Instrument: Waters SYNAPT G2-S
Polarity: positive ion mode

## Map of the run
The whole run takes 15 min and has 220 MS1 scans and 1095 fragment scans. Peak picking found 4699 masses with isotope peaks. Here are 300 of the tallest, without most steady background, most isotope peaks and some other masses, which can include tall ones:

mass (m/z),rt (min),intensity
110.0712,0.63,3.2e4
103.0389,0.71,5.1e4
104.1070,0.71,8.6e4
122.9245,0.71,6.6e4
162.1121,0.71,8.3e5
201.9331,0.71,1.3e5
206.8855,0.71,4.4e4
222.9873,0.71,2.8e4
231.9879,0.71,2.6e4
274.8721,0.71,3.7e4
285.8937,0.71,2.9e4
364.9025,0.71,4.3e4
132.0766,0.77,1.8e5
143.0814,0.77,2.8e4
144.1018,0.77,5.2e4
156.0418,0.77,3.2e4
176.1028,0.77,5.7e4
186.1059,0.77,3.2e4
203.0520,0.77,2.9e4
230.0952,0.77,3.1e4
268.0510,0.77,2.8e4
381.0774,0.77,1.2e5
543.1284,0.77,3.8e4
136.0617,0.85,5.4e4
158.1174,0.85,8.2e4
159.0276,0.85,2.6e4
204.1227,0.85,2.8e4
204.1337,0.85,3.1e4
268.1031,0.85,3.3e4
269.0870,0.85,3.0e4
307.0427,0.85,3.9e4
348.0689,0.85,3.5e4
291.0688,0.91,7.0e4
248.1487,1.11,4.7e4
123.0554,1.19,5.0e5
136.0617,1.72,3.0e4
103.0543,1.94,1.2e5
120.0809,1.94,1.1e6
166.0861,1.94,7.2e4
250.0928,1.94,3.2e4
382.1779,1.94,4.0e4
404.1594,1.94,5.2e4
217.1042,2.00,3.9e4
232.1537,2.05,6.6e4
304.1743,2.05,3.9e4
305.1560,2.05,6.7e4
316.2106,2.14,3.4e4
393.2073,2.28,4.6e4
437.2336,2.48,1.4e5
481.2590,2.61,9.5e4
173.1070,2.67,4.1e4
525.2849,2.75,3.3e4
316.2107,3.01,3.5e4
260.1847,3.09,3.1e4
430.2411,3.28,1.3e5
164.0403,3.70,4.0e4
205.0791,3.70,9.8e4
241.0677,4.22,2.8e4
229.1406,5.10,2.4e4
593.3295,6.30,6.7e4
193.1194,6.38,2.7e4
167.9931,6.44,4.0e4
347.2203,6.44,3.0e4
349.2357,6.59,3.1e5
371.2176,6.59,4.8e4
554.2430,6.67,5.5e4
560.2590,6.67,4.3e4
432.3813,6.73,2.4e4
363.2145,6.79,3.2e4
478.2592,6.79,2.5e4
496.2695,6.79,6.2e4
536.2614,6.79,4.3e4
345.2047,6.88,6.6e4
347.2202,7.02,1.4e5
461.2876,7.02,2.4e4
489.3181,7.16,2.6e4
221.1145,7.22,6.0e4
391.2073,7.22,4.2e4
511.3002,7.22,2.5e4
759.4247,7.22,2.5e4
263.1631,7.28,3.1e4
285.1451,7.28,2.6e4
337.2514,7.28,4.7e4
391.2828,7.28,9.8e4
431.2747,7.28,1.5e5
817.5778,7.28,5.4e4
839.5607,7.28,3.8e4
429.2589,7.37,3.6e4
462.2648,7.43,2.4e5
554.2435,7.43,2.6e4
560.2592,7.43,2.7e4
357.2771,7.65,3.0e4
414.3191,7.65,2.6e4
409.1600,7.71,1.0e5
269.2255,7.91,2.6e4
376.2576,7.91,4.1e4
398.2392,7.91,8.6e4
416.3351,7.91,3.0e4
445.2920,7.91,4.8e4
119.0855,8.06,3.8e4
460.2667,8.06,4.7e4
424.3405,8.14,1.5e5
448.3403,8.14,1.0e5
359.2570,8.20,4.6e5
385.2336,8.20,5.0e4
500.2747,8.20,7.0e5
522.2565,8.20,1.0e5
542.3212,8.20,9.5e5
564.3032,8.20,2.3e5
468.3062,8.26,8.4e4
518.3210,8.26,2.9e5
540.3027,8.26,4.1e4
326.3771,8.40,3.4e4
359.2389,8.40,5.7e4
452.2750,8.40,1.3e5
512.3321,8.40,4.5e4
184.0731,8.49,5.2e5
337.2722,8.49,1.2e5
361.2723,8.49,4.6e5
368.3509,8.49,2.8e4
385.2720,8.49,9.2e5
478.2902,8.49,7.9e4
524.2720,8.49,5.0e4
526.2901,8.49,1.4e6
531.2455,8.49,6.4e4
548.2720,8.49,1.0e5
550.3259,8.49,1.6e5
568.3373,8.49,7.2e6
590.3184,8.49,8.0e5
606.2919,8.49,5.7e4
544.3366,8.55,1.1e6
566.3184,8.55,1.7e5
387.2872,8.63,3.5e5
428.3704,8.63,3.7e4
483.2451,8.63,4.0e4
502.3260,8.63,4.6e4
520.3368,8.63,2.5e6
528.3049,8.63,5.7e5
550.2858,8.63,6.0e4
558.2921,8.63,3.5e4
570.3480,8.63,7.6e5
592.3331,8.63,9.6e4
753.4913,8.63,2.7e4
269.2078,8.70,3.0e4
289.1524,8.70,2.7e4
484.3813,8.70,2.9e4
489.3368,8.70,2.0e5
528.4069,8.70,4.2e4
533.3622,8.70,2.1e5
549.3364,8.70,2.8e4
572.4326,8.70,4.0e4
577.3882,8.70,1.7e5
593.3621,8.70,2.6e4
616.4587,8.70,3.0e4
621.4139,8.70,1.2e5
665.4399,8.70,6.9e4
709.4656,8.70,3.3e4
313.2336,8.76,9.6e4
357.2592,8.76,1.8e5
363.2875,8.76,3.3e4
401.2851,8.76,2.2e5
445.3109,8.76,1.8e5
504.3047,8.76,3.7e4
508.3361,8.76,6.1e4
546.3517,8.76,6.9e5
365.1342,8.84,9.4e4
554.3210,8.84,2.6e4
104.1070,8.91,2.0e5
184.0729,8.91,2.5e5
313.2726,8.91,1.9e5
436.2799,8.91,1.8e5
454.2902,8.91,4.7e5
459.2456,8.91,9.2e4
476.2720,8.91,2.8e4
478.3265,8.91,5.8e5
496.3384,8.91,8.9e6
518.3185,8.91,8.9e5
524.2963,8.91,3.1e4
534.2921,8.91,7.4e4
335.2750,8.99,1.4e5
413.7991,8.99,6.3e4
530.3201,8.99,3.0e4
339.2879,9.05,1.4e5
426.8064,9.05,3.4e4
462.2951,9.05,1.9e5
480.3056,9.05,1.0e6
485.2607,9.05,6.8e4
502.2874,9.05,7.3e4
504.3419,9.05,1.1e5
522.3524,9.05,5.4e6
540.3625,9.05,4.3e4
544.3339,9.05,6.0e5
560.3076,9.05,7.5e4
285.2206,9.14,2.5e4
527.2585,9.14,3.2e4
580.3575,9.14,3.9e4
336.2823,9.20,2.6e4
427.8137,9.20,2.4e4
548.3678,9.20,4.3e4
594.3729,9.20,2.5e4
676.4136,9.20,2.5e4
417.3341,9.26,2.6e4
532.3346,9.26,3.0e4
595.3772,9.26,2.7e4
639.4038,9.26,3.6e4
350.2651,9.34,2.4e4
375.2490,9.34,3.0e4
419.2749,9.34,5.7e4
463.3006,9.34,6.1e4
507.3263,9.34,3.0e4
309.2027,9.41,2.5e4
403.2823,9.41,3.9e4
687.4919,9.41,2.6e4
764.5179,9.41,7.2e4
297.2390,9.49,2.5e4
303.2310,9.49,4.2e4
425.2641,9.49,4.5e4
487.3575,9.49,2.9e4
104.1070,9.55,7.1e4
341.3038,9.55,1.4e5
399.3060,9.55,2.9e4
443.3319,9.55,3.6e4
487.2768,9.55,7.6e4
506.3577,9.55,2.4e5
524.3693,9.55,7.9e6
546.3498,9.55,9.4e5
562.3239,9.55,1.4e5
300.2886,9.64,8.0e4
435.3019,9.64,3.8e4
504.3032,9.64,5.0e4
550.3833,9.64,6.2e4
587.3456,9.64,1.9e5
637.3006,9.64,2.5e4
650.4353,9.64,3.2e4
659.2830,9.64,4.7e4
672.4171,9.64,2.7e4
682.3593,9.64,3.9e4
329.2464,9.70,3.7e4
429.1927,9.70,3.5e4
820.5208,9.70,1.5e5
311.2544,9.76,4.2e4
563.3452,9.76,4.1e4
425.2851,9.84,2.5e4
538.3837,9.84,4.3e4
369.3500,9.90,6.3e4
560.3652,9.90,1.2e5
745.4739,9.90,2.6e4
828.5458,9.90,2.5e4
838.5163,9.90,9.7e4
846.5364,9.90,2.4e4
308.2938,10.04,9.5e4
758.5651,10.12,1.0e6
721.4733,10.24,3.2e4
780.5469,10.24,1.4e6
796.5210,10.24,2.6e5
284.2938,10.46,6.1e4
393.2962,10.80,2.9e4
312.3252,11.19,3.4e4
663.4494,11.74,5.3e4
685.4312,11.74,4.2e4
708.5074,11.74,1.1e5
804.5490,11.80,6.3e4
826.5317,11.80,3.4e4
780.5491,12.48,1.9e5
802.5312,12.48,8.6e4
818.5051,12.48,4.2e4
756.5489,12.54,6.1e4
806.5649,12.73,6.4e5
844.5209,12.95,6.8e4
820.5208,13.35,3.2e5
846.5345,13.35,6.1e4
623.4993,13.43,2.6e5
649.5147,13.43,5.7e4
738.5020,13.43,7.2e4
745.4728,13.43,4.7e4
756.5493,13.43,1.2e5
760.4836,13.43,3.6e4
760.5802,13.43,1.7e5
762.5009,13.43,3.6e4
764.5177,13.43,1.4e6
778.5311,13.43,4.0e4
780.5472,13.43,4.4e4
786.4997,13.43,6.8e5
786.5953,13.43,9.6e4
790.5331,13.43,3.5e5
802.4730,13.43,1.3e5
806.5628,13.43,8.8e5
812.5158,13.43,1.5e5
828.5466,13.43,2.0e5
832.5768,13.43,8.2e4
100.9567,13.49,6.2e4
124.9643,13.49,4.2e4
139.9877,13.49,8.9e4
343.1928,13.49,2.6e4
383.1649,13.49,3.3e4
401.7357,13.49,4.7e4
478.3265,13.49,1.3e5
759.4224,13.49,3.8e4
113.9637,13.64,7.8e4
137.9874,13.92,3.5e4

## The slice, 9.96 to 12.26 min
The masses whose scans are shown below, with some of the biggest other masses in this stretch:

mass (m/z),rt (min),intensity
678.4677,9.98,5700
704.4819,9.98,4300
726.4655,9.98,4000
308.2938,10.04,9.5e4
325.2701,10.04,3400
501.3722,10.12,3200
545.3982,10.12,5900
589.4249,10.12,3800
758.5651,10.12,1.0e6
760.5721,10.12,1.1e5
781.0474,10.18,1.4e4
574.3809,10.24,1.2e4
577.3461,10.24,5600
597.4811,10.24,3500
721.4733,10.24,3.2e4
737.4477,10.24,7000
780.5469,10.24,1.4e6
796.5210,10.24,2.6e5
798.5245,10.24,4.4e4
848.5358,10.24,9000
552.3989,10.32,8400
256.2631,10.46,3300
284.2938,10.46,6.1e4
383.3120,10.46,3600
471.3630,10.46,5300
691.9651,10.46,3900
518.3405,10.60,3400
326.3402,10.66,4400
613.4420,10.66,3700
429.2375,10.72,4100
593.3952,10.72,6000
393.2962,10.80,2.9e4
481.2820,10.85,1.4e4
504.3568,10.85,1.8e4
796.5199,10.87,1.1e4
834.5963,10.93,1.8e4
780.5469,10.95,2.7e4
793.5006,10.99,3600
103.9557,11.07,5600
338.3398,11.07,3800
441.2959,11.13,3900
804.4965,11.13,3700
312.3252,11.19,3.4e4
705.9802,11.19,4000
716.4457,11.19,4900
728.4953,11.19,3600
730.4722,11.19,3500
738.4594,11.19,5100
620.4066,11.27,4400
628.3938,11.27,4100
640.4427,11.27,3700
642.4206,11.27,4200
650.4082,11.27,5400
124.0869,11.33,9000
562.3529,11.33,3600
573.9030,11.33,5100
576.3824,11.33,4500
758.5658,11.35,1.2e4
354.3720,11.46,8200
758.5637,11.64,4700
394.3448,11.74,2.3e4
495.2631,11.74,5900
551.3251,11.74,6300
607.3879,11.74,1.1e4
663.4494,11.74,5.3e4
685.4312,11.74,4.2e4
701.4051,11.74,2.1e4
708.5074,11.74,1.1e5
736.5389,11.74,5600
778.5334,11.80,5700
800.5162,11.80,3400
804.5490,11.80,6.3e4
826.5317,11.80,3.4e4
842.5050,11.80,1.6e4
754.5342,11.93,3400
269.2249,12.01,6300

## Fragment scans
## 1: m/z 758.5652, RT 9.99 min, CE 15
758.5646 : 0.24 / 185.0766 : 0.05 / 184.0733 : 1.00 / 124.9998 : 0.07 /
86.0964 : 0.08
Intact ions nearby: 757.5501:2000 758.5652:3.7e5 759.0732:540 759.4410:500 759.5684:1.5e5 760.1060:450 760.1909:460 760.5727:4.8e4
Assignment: A weak lead: PC 34:2, C42H80NO8P, [M+H]+. (p = 0.54)

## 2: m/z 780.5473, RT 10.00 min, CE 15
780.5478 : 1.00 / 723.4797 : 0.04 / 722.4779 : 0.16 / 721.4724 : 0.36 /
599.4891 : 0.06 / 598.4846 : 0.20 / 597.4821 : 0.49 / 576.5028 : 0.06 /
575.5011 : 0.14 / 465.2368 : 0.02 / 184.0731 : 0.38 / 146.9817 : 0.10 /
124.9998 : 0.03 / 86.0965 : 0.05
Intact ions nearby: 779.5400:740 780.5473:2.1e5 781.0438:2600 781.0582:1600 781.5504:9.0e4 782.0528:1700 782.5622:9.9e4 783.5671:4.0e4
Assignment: A weak lead: PC 34:2, C42H80NO8P, [M+Na]+. (p = 0.60)

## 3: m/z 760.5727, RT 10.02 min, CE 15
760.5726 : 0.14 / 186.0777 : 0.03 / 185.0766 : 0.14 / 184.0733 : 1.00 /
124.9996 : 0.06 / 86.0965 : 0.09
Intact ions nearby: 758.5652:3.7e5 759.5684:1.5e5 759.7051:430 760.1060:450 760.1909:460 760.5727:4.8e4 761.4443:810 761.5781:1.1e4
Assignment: A weak lead: PC 34:2, C42H80NO8P, [M+H]+. The selected precursor is its M+2 isotope peak. (p = 0.50)

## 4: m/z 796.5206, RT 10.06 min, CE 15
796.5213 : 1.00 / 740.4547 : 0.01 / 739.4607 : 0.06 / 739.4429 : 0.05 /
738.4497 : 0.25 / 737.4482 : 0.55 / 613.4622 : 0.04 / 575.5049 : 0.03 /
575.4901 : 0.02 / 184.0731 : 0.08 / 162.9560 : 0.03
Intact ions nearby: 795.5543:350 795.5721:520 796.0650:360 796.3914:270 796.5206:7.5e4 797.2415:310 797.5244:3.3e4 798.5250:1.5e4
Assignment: Comes out with scan 2, and the two masses fit one molecule, C42H80NO8P, as [M+Na]+ there and [M+K]+ here. Losses from the precursor: C3H9N to 737.4482. Likely the lipid PC 34:2 (C42H80NO8P, [M+K]+). Another ion of the same compound would help confirm this. (p = 0.82)

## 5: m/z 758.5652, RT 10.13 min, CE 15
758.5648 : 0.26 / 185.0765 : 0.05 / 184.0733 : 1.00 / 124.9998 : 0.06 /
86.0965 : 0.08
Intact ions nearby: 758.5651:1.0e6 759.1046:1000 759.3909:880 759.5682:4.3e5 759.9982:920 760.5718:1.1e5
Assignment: A weak lead: PC 34:2, C42H80NO8P, [M+H]+. (p = 0.54)

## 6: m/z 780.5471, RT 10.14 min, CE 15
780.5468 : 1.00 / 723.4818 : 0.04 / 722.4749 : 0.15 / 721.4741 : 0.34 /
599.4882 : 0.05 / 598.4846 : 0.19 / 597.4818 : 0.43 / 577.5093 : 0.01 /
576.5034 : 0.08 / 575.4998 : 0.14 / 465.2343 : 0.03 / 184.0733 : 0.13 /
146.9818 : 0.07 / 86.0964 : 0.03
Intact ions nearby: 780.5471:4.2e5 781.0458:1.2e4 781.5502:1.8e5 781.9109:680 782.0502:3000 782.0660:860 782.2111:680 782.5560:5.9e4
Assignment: Elutes with scan 4, and the two masses fit one molecule, C42H80NO8P, as [M+K]+ there and [M+Na]+ here. A weak lead: PC 34:2, C42H80NO8P, [M+Na]+. (p = 0.60)

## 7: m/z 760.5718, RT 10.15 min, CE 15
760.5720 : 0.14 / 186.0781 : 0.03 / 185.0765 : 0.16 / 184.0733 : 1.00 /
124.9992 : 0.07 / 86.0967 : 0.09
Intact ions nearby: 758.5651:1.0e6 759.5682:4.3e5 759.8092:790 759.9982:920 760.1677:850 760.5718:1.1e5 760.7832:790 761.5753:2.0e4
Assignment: A weak lead: PC 34:2, C42H80NO8P, [M+H]+. The selected precursor is its M+2 isotope peak. (p = 0.50)

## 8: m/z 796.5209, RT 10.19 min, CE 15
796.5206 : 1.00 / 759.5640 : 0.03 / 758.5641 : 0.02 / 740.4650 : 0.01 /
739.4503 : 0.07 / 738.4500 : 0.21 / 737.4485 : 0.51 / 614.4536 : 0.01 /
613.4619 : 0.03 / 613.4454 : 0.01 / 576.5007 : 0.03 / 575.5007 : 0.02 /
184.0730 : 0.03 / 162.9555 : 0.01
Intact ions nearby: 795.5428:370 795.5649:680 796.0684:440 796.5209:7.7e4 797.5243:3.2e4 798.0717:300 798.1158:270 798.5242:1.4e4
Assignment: Comes out with scan 2, and together they fit one molecule, C42H80NO8P, as [M+Na]+ there and [M+K]+ here. Losses from the precursor: C3H9N to 737.4485. Likely the lipid PC 34:2 (C42H80NO8P, [M+K]+). Another ion of the same compound would help confirm this. (p = 0.81)

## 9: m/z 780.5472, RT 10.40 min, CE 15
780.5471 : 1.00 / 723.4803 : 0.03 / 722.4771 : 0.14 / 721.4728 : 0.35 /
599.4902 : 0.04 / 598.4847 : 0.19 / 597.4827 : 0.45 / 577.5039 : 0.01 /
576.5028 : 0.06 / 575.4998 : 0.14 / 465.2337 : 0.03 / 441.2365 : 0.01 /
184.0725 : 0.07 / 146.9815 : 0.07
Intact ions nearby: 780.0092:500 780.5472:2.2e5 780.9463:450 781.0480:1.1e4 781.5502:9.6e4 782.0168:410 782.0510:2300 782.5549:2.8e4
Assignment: This mass peaks at the same time as that of scan 4, and the two masses fit one molecule, C42H80NO8P, as [M+K]+ there and [M+Na]+ here. A weak lead: PC 34:2, C42H80NO8P, [M+Na]+. (p = 0.60)

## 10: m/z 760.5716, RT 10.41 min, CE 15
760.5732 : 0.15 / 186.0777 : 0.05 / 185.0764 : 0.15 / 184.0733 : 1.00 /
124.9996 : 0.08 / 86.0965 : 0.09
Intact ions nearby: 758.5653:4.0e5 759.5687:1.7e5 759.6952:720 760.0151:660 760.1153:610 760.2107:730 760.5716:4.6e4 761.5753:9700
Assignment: A weak lead: PC 34:2, C42H80NO8P, [M+H]+. The selected precursor is its M+2 isotope peak. (p = 0.50)

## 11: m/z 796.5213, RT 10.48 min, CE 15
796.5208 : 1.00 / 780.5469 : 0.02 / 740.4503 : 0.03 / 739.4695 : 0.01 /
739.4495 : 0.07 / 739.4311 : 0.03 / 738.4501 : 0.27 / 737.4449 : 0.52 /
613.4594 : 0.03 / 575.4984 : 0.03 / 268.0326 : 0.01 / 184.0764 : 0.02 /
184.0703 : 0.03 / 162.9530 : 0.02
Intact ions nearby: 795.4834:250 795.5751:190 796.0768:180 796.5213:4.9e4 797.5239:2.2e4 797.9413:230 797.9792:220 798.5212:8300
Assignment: This mass peaks at the same time as that of scan 2, and the two masses fit one molecule, C42H80NO8P, as [M+Na]+ there and [M+K]+ here. So this ion is probably C42H80KNO8P+.

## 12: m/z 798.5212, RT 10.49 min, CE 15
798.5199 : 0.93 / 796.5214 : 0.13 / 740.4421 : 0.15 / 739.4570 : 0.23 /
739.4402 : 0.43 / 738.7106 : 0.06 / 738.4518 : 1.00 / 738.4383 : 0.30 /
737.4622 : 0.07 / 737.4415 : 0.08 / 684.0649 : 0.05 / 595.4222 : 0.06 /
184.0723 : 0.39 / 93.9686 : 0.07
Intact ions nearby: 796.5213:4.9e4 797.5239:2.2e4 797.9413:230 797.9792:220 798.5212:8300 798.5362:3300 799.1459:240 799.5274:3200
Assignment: Tentative composition C43H77NO10P+. This scan alone may not settle the call.

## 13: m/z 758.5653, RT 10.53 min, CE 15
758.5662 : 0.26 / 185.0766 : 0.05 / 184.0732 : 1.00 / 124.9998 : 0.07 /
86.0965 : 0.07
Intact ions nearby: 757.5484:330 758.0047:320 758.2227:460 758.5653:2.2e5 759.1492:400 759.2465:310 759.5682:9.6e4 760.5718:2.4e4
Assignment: A weak lead: PC 34:2, C42H80NO8P, [M+H]+. (p = 0.54)

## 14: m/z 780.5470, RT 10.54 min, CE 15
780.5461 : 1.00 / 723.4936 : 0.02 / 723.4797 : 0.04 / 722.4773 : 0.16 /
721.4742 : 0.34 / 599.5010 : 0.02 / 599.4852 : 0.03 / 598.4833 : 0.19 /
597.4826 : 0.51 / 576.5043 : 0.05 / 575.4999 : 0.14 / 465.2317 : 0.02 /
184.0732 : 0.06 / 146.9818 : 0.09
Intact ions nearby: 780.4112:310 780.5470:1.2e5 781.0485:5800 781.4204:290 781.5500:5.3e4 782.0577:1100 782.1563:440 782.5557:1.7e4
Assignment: This mass peaks at the same time as that of scan 4, and together they fit one molecule, C42H80NO8P, as [M+K]+ there and [M+Na]+ here. A weak lead: PC 34:2, C42H80NO8P, [M+Na]+. (p = 0.60)

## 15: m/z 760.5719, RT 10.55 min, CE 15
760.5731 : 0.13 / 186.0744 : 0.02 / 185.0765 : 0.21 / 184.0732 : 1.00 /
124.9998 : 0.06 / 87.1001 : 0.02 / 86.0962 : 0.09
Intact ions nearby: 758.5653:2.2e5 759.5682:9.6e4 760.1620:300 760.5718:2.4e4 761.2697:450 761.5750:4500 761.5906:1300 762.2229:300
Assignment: Likely the lipid PC 34:2 (C42H80NO8P, [M+H]+). The selected precursor is its M+2 isotope peak. (p = 0.89)

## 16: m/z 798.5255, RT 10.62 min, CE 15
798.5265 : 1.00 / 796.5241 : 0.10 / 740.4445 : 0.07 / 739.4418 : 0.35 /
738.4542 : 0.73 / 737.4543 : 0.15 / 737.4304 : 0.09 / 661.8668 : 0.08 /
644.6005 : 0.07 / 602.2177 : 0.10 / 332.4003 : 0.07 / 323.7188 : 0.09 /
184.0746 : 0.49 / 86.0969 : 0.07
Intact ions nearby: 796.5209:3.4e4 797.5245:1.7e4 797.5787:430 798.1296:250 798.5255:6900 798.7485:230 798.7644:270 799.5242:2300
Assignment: Tentative composition C43H77NO10P+. This scan alone may not settle the call.

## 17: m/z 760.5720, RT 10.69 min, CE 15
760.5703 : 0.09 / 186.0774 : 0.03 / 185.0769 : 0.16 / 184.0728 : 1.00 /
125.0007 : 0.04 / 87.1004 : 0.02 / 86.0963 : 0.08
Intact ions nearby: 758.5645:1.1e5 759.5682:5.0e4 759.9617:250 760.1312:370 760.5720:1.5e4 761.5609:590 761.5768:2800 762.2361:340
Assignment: Lipid PC 34:2 (C42H80NO8P, [M+H]+); chains and positions are not fixed. The selected precursor is its M+2 isotope peak. (p = 0.91)

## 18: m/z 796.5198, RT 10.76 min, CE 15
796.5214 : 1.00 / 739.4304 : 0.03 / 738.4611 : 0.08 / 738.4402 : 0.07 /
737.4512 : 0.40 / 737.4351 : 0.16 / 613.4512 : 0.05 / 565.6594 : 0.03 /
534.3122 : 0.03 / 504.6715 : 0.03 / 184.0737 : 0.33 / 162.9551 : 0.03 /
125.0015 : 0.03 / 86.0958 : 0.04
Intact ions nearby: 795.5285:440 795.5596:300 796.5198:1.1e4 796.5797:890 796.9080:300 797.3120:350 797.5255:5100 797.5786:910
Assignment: Losses from the precursor: C3H9N to 737.4512. Likely the lipid PC 34:2 (C42H80NO8P, [M+K]+). Another ion of the same compound would help confirm this. (p = 0.78)

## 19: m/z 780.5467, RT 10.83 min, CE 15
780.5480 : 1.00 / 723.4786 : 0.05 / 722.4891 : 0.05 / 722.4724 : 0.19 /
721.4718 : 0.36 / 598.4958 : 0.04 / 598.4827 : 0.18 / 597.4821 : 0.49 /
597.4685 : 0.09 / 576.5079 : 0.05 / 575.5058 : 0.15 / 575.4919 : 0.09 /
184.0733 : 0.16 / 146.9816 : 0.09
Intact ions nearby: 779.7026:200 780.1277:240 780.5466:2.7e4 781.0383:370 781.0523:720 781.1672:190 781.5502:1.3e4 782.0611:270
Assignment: A weak lead: PC 34:2, C42H80NO8P, [M+Na]+. (p = 0.58)

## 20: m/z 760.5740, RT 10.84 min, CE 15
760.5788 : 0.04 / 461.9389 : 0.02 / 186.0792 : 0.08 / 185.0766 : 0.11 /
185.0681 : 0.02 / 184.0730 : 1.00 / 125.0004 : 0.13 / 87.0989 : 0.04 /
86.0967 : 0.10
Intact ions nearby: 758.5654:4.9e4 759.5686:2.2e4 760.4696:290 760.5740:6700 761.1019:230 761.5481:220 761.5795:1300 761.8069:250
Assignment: Likely the lipid PC 34:2 (C42H80NO8P, [M+H]+). The selected precursor is its M+2 isotope peak. (p = 0.89)

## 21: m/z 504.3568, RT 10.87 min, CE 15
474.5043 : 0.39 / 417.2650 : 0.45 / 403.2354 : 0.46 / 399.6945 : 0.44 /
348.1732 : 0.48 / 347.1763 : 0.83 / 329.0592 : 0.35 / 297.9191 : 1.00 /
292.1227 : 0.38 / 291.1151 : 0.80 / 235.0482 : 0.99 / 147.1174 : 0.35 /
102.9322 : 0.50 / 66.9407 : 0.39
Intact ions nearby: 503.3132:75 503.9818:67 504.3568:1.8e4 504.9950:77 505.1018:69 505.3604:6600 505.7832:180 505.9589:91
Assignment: No formula scored well. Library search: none.

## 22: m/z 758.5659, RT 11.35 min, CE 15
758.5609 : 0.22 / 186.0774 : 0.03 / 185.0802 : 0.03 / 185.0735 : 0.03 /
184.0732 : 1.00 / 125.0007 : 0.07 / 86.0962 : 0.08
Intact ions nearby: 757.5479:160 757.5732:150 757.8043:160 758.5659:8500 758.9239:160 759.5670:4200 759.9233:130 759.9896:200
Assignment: Level 3: PC 34:2 | C42H80NO8P | [M+H]+.

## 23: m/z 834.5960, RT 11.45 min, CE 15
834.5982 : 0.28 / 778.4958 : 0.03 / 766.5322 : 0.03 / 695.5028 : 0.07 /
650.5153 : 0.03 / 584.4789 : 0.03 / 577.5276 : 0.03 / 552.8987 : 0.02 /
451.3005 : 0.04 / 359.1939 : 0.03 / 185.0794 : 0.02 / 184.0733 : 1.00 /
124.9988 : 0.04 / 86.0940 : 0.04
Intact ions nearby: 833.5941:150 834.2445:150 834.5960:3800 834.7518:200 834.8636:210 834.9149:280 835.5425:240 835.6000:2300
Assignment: Level 3: PC 40:6 | C48H84NO8P | [M+H]+.

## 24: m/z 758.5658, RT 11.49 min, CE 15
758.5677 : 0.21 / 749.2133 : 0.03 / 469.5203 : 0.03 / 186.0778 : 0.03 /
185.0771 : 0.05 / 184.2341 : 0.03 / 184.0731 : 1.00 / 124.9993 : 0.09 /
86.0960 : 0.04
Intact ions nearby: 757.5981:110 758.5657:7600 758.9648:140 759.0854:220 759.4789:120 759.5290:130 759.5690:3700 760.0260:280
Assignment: phosphatidylcholine; PC 34:2; C42H80NO8P; [M+H]+. Only the total of carbons and double bonds is known.

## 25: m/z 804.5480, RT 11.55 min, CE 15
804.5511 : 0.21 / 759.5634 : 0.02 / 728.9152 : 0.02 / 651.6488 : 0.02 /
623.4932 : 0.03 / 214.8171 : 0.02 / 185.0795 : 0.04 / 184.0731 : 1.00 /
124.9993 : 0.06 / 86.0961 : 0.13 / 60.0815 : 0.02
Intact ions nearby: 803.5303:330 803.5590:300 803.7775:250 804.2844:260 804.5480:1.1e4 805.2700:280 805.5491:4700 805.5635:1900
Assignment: [M+H]+ of PC 38:7, C46H78NO8P (rule-based lipid annotation). Sum composition; the individual chains are not resolved.

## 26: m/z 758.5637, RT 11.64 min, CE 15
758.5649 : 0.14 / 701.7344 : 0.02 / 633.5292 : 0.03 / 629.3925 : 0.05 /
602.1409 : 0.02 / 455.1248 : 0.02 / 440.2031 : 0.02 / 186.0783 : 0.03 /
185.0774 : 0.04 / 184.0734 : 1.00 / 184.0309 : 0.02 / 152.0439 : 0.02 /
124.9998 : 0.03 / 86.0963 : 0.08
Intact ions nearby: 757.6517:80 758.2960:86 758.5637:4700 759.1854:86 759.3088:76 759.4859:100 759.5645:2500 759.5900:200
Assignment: [M+H]+ of PC 34:2, C42H80NO8P (rule-based lipid annotation).

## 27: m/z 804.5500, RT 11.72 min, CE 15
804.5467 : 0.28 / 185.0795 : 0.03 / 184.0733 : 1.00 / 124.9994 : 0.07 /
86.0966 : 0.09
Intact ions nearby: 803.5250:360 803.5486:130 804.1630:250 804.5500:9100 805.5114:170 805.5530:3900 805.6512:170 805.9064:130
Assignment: Level 3: PC 38:7 | C46H78NO8P | [M+H]+.

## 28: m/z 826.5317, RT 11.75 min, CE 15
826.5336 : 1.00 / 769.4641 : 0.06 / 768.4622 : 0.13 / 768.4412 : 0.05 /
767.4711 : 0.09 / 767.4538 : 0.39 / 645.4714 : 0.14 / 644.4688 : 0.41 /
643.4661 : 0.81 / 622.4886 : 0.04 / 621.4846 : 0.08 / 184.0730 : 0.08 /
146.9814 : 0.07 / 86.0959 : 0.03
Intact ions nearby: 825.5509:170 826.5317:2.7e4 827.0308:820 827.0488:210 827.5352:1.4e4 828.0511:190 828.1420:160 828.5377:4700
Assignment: Elutes with scan 25, and together they fit one molecule, C46H78NO8P, as [M+H]+ there and [M+Na]+ here. The ion is then C46H78NNaO8P+.

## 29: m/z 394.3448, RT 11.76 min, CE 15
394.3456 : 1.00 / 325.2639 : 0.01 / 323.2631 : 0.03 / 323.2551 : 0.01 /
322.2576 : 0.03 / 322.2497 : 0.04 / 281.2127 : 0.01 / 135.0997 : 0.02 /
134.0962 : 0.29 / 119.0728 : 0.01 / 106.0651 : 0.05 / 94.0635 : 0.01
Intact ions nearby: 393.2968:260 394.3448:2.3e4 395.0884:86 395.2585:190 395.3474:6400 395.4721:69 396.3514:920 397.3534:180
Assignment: Tentatively DODPA, CC(C)(C)CC(C)(C)c1ccc(Nc2ccc(C(C)(C)CC(C)(C)C)cc2)cc1 or a related isomer (C28H43N, [M+H]+). This spectrum alone may not be enough to confirm it. (p = 0.56).
Possible structures for C28H43N [M+H]+ (probability):
DODPA, CC(C)(C)CC(C)(C)c1ccc(Nc2ccc(C(C)(C)CC(C)(C)C)cc2)cc1 0.36
none of these 0.64

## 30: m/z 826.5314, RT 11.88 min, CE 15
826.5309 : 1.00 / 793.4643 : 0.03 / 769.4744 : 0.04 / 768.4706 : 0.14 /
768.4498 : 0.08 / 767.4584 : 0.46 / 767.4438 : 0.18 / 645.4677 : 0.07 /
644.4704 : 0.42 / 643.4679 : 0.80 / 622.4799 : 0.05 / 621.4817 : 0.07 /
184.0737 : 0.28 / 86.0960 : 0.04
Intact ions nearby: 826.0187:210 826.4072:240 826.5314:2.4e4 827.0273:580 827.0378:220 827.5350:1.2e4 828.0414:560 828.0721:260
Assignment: This mass peaks at the same time as that of scan 25, and together they fit one molecule, C46H78NO8P, as [M+H]+ there and [M+Na]+ here. That would make the ion C46H78NNaO8P+.

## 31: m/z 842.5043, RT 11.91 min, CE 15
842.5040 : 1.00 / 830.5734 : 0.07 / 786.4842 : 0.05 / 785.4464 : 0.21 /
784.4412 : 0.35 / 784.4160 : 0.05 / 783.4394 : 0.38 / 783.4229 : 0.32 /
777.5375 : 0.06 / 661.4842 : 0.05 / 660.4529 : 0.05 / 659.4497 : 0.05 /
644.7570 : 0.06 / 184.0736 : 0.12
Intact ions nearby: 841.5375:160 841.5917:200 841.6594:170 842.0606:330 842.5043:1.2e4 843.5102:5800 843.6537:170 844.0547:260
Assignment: This mass peaks at the same time as that of scan 25, and together they fit one molecule, C46H78NO8P, as [M+H]+ there and [M+K]+ here. Lipid PC 38:7 (C46H78NO8P, [M+K]+); chains and positions are not fixed. Another ion of the same compound would help confirm this. (p = 0.92)

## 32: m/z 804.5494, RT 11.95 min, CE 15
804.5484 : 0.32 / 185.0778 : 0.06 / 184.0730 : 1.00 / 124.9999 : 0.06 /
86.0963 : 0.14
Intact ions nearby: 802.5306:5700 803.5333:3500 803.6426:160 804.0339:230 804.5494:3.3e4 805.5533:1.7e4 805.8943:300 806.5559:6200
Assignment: Level 3: PC 38:7 | C46H78NO8P | [M+H]+.

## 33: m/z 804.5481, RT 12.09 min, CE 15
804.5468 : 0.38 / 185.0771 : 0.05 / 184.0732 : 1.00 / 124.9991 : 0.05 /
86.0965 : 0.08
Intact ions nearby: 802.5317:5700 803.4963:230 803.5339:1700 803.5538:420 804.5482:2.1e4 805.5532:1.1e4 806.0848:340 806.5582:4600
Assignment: PC 38:7, C46H78NO8P, [M+H]+; phosphatidylcholine by its class-specific fragments.

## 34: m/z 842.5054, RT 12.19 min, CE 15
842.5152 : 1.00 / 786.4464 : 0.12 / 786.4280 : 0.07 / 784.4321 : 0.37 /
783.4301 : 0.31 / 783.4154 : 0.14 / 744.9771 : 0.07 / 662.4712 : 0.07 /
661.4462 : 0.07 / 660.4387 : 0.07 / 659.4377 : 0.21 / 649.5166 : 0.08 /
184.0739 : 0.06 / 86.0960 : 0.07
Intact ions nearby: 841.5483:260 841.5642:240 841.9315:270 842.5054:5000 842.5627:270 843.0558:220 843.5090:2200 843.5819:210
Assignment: This mass peaks at the same time as that of scan 25, and the two masses fit one molecule, C46H78NO8P, as [M+H]+ there and [M+K]+ here. Lipid PC 38:7 (C46H78NO8P, [M+K]+); chains and positions are not fixed. Another ion of the same compound would help confirm this. (p = 0.91)

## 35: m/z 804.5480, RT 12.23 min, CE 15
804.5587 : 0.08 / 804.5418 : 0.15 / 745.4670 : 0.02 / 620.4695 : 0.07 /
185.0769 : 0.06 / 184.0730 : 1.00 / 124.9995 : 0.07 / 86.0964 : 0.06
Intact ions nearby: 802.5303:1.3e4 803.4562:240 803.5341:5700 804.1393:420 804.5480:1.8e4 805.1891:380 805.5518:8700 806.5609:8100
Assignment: Level 3: PC 38:7 | C46H78NO8P | [M+H]+.

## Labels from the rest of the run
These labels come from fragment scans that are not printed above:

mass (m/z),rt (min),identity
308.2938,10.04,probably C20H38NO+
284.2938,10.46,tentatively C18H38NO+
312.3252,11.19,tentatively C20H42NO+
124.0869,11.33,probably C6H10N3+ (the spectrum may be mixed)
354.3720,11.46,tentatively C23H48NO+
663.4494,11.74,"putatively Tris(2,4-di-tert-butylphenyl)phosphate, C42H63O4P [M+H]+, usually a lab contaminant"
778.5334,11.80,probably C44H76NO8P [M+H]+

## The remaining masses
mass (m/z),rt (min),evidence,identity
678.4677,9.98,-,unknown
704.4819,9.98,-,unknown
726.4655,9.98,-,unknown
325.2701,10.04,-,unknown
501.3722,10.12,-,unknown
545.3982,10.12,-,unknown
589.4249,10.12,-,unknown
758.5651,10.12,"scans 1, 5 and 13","tentatively PC 34:2, C42H80NO8P [M+H]+"
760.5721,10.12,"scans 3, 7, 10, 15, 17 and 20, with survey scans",probably an isotope peak of 758.5651
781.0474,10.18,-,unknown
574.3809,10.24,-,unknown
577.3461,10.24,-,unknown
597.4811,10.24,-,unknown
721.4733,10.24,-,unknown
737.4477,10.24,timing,probably an in-source fragment of the molecule that gives 796.5210 (likely PC 34:2)
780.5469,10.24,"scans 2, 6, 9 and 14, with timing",probably [M+Na]+ of the molecule that gives 796.5210 (likely PC 34:2)
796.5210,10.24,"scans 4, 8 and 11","likely PC 34:2, C42H80NO8P [M+K]+"
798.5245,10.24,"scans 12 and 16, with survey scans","probably an isotope peak of 796.5210, and not the ion that its scan alone suggests"
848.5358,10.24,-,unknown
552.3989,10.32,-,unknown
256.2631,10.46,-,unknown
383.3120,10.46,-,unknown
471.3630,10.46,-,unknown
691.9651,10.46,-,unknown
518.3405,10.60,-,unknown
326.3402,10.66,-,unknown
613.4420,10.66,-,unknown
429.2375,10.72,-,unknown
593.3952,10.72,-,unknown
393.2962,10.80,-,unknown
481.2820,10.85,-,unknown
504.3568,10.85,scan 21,unknown
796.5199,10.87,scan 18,"likely PC 34:2, C42H80NO8P [M+K]+"
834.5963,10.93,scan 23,"PC 40:6, C48H84NO8P [M+H]+"
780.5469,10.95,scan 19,"tentatively PC 34:2, C42H80NO8P [M+Na]+"
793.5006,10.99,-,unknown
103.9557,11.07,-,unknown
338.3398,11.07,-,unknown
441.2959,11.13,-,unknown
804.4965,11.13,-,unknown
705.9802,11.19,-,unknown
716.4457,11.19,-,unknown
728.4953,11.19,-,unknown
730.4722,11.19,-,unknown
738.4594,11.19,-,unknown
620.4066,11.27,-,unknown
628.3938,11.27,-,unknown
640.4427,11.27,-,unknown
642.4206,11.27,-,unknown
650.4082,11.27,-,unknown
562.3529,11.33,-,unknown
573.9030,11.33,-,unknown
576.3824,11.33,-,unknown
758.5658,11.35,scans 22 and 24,"PC 34:2, C42H80NO8P [M+H]+"
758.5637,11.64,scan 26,"PC 34:2, C42H80NO8P [M+H]+"
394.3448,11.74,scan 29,"tentatively DODPA or an isomer, C28H43N [M+H]+, usually a lab contaminant"
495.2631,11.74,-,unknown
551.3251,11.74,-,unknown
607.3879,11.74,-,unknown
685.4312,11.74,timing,"probably [M+Na]+ of the molecule that gives 663.4494 (putatively Tris(2,4-di-tert-butylphenyl)phosphate), usually a lab contaminant"
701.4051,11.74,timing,"probably [M+K]+ of the molecule that gives 663.4494 (putatively Tris(2,4-di-tert-butylphenyl)phosphate), usually a lab contaminant"
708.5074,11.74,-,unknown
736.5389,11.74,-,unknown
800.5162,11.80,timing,probably [M+Na]+ of the molecule that gives 778.5334 (C44H76NO8P)
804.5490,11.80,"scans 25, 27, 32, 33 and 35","PC 38:7, C46H78NO8P [M+H]+"
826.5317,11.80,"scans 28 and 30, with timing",probably [M+Na]+ of the molecule that gives 804.5490 (PC 38:7)
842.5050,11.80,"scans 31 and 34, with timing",probably [M+K]+ of the molecule that gives 804.5490 (PC 38:7)
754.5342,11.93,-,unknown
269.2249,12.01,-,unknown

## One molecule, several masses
- At 10.24 min, 3 masses probably come from one molecule, likely PC 34:2 (C42H80NO8P): 796.5210 [M+K]+, 780.5469 [M+Na]+ and 737.4477 fragment.
- At 11.74 min, 3 masses probably come from one molecule, putatively Tris(2,4-di-tert-butylphenyl)phosphate (C42H63O4P), usually a lab contaminant: 663.4494 [M+H]+, 685.4312 [M+Na]+ and 701.4051 [M+K]+.
- At 11.80 min, 3 masses probably come from one molecule, PC 38:7 (C46H78NO8P): 804.5490 [M+H]+, 826.5317 [M+Na]+ and 842.5050 [M+K]+.
- At 11.80 min, 2 masses probably come from one molecule, C44H76NO8P: 778.5334 [M+H]+ and 800.5162 [M+Na]+.